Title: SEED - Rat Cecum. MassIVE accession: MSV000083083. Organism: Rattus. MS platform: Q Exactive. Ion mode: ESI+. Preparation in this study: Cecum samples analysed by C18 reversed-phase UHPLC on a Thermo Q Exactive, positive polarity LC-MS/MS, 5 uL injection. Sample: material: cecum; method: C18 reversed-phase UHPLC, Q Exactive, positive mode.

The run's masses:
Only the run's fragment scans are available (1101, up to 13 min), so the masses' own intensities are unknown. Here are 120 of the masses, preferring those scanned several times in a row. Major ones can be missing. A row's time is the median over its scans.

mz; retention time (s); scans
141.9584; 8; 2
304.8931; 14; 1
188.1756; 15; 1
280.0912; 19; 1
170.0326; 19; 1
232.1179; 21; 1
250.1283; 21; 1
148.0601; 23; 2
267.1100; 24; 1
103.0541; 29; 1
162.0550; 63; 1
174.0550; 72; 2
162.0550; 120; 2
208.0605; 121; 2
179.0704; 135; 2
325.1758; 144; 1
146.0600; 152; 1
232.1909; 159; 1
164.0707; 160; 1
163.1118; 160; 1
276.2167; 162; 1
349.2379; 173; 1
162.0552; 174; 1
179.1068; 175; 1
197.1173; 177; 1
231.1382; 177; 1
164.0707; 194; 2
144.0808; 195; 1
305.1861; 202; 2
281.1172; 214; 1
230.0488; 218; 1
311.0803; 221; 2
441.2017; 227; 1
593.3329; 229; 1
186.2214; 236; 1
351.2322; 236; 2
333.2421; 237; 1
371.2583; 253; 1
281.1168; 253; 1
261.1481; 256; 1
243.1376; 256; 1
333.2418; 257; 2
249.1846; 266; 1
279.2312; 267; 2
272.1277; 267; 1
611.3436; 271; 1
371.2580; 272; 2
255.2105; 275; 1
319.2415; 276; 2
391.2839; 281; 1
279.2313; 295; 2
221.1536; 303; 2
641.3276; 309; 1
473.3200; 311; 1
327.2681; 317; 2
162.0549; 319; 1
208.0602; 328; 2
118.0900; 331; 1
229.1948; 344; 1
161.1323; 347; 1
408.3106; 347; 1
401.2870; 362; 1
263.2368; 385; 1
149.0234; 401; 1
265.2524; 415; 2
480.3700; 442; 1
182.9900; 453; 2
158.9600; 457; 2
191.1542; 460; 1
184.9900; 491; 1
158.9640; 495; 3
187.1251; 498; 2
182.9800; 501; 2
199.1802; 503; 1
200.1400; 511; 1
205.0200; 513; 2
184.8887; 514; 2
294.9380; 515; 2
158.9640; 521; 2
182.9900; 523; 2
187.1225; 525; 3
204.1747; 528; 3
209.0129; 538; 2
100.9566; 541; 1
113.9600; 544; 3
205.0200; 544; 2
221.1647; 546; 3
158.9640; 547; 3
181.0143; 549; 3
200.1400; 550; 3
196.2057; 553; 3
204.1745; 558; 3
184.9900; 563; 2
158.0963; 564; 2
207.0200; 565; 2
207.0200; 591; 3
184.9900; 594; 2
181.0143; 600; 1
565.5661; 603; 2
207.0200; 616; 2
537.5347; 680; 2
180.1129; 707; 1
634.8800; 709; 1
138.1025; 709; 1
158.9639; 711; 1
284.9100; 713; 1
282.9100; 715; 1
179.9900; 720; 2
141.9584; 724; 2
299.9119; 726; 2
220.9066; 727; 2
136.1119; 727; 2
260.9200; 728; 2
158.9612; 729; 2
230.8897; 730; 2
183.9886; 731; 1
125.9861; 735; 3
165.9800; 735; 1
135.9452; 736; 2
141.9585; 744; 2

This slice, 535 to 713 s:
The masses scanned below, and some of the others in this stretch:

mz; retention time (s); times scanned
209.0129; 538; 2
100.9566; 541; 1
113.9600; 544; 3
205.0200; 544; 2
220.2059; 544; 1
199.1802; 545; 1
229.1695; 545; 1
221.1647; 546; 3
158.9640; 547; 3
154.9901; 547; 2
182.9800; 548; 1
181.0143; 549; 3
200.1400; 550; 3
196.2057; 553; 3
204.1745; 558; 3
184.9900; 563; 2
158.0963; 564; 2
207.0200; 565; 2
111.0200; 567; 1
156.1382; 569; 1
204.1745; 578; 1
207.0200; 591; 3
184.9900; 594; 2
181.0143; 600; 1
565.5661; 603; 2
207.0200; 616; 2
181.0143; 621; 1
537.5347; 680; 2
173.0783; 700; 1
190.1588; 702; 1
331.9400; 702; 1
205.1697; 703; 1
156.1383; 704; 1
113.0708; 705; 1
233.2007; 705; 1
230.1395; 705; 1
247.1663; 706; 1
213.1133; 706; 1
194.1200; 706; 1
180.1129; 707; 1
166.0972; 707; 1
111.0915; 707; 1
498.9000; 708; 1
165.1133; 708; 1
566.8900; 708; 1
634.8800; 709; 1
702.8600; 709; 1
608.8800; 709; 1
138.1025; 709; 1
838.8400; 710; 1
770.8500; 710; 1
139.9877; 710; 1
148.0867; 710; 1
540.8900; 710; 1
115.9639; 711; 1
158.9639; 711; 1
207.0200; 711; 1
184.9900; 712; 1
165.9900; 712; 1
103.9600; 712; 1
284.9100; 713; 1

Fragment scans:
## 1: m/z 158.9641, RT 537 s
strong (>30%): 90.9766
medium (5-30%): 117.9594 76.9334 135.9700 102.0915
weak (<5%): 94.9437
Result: Reads as salt cluster ion. Confidence 0.80.

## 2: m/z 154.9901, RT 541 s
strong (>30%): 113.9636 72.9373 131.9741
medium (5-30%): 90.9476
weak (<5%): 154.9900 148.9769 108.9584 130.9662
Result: Reads as inorganic or metal-containing ion. Confidence 0.80.

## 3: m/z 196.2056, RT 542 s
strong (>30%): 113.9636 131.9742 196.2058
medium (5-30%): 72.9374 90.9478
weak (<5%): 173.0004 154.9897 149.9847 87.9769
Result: Reads as inorganic or metal-containing ion. Confidence 0.80.

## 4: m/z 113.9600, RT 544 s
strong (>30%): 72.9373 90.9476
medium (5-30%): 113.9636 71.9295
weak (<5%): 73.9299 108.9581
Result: Reads as inorganic or metal-containing ion. Confidence 0.80.

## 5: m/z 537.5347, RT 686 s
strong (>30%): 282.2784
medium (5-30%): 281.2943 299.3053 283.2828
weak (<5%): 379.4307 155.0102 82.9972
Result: [M+H]+ of C34H68N2O2; a weak lead is N-[2-(hexadecanoylamino)ethyl]hexadecanamide, CCCCCCCCCCCCCCCC(=O)NCCNC(=O)CCCCCCCCCCCCCCC or something close to it. Confidence 0.68. Class: Fatty Acyls.
Assigned peaks:
  299.3053 = C18H39N2O+
  282.2784 = C18H36NO+
  281.2943 = C18H37N2+

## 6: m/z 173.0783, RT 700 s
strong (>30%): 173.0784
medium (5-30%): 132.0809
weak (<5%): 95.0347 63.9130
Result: Reads as inorganic or metal-containing ion. A better scan would help confirm this. Confidence 0.78.

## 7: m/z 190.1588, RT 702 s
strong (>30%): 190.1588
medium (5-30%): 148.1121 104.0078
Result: Composition C13H20N+; not identified further. A better scan would help confirm this. Confidence 0.97.
Assigned peaks:
  190.1588 = C13H20N+ precursor
  148.1121 = C10H14N+ (loss of C3H6)

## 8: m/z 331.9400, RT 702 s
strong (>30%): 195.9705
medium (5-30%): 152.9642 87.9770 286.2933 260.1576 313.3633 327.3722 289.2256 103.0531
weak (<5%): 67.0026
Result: Reads as inorganic or metal-containing ion. Confidence 0.80.

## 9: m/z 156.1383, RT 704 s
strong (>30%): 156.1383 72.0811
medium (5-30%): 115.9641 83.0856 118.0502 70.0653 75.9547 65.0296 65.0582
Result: Likely formula C9H17NO ([M+H]+, ion C9H18NO+). A better scan would help confirm this. Confidence 0.81.
Assigned peaks:
  156.1383 = C9H18NO+ precursor
  83.0856 = C6H11+ (loss of C3H7NO)
  72.0811 = C4H10N+ (loss of C5H8O)
  70.0653 = C4H8N+ (loss of C5H10O)

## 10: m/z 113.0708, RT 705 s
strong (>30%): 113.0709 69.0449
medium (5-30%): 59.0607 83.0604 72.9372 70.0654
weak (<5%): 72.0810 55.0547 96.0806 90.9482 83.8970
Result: Likely formula C5H8N2O ([M+H]+, ion C5H9N2O+). Confidence 0.89.
Ranked candidates for C5H8N2O [M+H]+:
  OCCn1ccnc1 (0.17)
  not listed (0.83)
Assigned peaks:
  113.0709 = C5H9N2O+ precursor
  83.0604 = C4H7N2+ (loss of CH2O)
  70.0654 = C4H8N+ (loss of HNCO)
  69.0449 = C3H5N2+ (loss of C2H4O)
  59.0607 = C2H7N2+ (loss of C3H2O)
  55.0547 = C4H7+ (loss of CH2N2O)

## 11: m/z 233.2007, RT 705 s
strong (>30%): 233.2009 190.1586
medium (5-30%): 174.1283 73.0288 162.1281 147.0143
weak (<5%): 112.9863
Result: Likely formula C15H24N2 ([M+H]+, ion C15H25N2+). Confidence 0.84.
Assigned peaks:
  233.2009 = C15H25N2+ precursor
  190.1586 = C13H20N+ (loss of C2H5N)
  174.1283 = C12H16N+ (loss of C3H9N)
  162.1281 = C11H16N+ (loss of C4H9N)

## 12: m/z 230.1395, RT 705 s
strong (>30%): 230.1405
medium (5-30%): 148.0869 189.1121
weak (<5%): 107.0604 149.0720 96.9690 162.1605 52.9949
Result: Likely formula C12H15N5 ([M+H]+, ion C12H16N5+). A better scan would help confirm this. Confidence 0.83.
Assigned peaks:
  230.1405 = C12H16N5+ precursor
  148.0869 = C8H10N3+ (loss of C4H6N2)
  107.0604 = C6H7N2+ (loss of C6H9N3)

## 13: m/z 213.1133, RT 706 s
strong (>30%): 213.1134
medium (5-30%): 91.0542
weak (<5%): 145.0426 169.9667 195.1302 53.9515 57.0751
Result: Best ion formula, uncertain: C12H13N4+. A better scan would help confirm this.

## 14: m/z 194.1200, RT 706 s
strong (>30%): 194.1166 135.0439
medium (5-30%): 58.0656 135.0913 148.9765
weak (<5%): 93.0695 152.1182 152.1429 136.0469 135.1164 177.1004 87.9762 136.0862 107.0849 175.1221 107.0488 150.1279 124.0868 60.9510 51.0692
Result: Likely formula C11H15NO2 ([M+H]+, ion C11H16NO2+). Confidence 0.84.
Ranked candidates for C11H15NO2 [M+H]+:
  Butyl 4-aminobenzoate, CCCCOC(=O)c1ccc(N)cc1 (0.34)
  pentyl pyridine-4-carboxylate, CCCCCOC(=O)c1ccncc1 (0.04)
  not listed (0.62)
Assigned peaks:
  194.1166 = C11H16NO2+ precursor
  135.1164 = C10H15+ (loss of CHNO2)
  135.0439 = C8H7O2+ (loss of C3H9N)
  93.0695 = C7H9+ (loss of C4H7NO2)
  58.0656 = C3H8N+ (loss of C8H8O2)

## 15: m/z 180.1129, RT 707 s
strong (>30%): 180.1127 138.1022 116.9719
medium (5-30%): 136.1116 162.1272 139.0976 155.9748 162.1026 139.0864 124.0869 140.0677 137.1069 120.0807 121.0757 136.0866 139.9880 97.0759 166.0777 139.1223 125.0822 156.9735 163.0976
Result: Best ion formula, uncertain: C9H14N3O+. A better scan would help confirm this. Confidence 0.71.
Assigned peaks:
  180.1127 = C9H14N3O+ precursor
  162.1026 = C9H12N3+ (loss of H2O)
  139.0864 = C7H11N2O+ (loss of C2H3N)
  138.1022 = C7H12N3+ (loss of C2H2O)
  137.1069 = C8H13N2+ (loss of HNCO)
  136.0866 = C7H10N3+ (loss of C2H4O)
  124.0869 = C6H10N3+ (loss of C3H4O)
  121.0757 = C7H9N2+ (loss of C2H5NO)
  120.0807 = C8H10N+ (loss of CH4N2O)
  97.0759 = C5H9N2+ (loss of C4H5NO)

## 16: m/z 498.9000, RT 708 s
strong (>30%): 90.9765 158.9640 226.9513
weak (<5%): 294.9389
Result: Reads as salt cluster ion. Confidence 0.96.

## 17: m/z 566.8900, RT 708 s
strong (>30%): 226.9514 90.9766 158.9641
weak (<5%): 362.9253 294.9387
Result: Reads as salt cluster ion. Confidence 0.80.

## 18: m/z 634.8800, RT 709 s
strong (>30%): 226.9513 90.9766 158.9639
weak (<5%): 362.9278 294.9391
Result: Reads as salt cluster ion. Confidence 0.80.

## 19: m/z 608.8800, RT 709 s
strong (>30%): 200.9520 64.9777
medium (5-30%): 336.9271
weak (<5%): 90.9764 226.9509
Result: Reads as inorganic or metal-containing ion. Confidence 0.80.

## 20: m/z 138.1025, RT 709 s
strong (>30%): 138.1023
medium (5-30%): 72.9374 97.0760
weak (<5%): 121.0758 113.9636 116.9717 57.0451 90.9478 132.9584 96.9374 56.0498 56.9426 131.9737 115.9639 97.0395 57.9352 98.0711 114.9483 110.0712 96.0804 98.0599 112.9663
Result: Composition C7H12N3+; not identified further.

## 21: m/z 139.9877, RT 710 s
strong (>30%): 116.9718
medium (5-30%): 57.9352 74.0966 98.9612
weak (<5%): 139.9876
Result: Reads as inorganic or metal-containing ion. A better scan would help confirm this. Confidence 0.78.

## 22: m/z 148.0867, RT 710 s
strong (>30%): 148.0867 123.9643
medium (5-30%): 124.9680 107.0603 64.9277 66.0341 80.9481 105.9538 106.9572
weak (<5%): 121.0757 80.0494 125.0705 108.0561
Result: Best ion formula, uncertain: C8H10N3+.

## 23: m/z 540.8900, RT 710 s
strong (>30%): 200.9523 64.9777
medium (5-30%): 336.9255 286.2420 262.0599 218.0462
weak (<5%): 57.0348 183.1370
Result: Reads as inorganic or metal-containing ion. Confidence 0.80.

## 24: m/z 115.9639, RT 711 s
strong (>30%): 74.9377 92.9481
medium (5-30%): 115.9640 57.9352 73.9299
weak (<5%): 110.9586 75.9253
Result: Reads as inorganic or metal-containing ion. Confidence 0.80.

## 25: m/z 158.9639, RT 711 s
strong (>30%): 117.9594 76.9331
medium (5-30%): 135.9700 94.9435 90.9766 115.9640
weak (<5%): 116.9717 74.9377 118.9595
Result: Reads as salt cluster ion. Confidence 0.80.

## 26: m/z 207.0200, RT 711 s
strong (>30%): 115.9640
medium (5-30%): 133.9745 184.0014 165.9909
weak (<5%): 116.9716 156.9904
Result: Reads as inorganic or metal-containing ion. A better scan would help confirm this. Confidence 0.78.

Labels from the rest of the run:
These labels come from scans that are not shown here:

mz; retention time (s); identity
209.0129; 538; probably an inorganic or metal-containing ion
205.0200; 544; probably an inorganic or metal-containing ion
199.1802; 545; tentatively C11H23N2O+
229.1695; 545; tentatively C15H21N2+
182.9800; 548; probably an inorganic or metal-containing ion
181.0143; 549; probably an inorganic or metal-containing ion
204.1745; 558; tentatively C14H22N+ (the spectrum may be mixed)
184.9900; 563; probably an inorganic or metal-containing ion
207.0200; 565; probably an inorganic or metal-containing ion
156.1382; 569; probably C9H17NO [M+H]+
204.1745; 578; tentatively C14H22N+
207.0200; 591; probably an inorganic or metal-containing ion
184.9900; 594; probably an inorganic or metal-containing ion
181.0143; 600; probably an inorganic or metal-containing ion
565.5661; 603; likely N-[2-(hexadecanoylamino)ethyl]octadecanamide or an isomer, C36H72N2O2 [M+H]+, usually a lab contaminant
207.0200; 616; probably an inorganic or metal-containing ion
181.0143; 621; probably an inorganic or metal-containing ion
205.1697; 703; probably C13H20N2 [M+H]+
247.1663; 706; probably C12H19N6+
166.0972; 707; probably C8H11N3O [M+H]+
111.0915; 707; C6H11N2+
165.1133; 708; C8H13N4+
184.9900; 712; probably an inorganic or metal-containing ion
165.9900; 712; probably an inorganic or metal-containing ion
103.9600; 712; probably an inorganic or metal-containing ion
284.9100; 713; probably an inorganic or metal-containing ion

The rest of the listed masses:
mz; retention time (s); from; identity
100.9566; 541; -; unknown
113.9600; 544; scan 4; probably an inorganic or metal-containing ion
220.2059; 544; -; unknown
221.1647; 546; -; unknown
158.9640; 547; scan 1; probably a salt cluster ion
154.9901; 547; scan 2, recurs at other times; probably an inorganic or metal-containing ion (perhaps background, or a peak's tail)
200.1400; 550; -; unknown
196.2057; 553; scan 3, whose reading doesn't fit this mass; unknown
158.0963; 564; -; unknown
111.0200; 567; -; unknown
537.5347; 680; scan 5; tentatively N-[2-(hexadecanoylamino)ethyl]hexadecanamide or an isomer, C34H68N2O2 [M+H]+, usually a lab contaminant
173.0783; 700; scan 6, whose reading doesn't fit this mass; unknown
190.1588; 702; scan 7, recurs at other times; probably C13H20N+ (perhaps background, or a peak's tail)
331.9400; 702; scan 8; probably an inorganic or metal-containing ion
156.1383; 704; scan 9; probably C9H17NO [M+H]+
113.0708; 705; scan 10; probably C5H8N2O [M+H]+
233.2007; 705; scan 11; probably C15H24N2 [M+H]+
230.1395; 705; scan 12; probably C12H15N5 [M+H]+
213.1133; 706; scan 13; tentatively C12H13N4+
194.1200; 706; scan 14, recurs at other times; probably C11H15NO2 [M+H]+ (perhaps background, or a peak's tail)
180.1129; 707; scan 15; tentatively C9H14N3O+
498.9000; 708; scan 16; probably a salt cluster ion
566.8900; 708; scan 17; probably a salt cluster ion
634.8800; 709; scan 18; probably a salt cluster ion
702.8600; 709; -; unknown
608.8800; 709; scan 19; probably an inorganic or metal-containing ion
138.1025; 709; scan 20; probably C7H12N3+
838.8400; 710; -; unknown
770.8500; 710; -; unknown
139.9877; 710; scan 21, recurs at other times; probably an inorganic or metal-containing ion (perhaps background, or a peak's tail)
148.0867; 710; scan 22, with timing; probably [M+H-H2O]+ of the molecule that gives 166.0972 (C8H11N3O)
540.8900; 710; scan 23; probably an inorganic or metal-containing ion
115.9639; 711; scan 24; probably an inorganic or metal-containing ion
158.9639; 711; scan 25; probably a salt cluster ion
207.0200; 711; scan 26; probably an inorganic or metal-containing ion

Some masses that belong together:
- At 707 s, 2 masses probably come from one molecule, C8H11N3O: 166.0972 [M+H]+ and 148.0867 [M+H-H2O]+.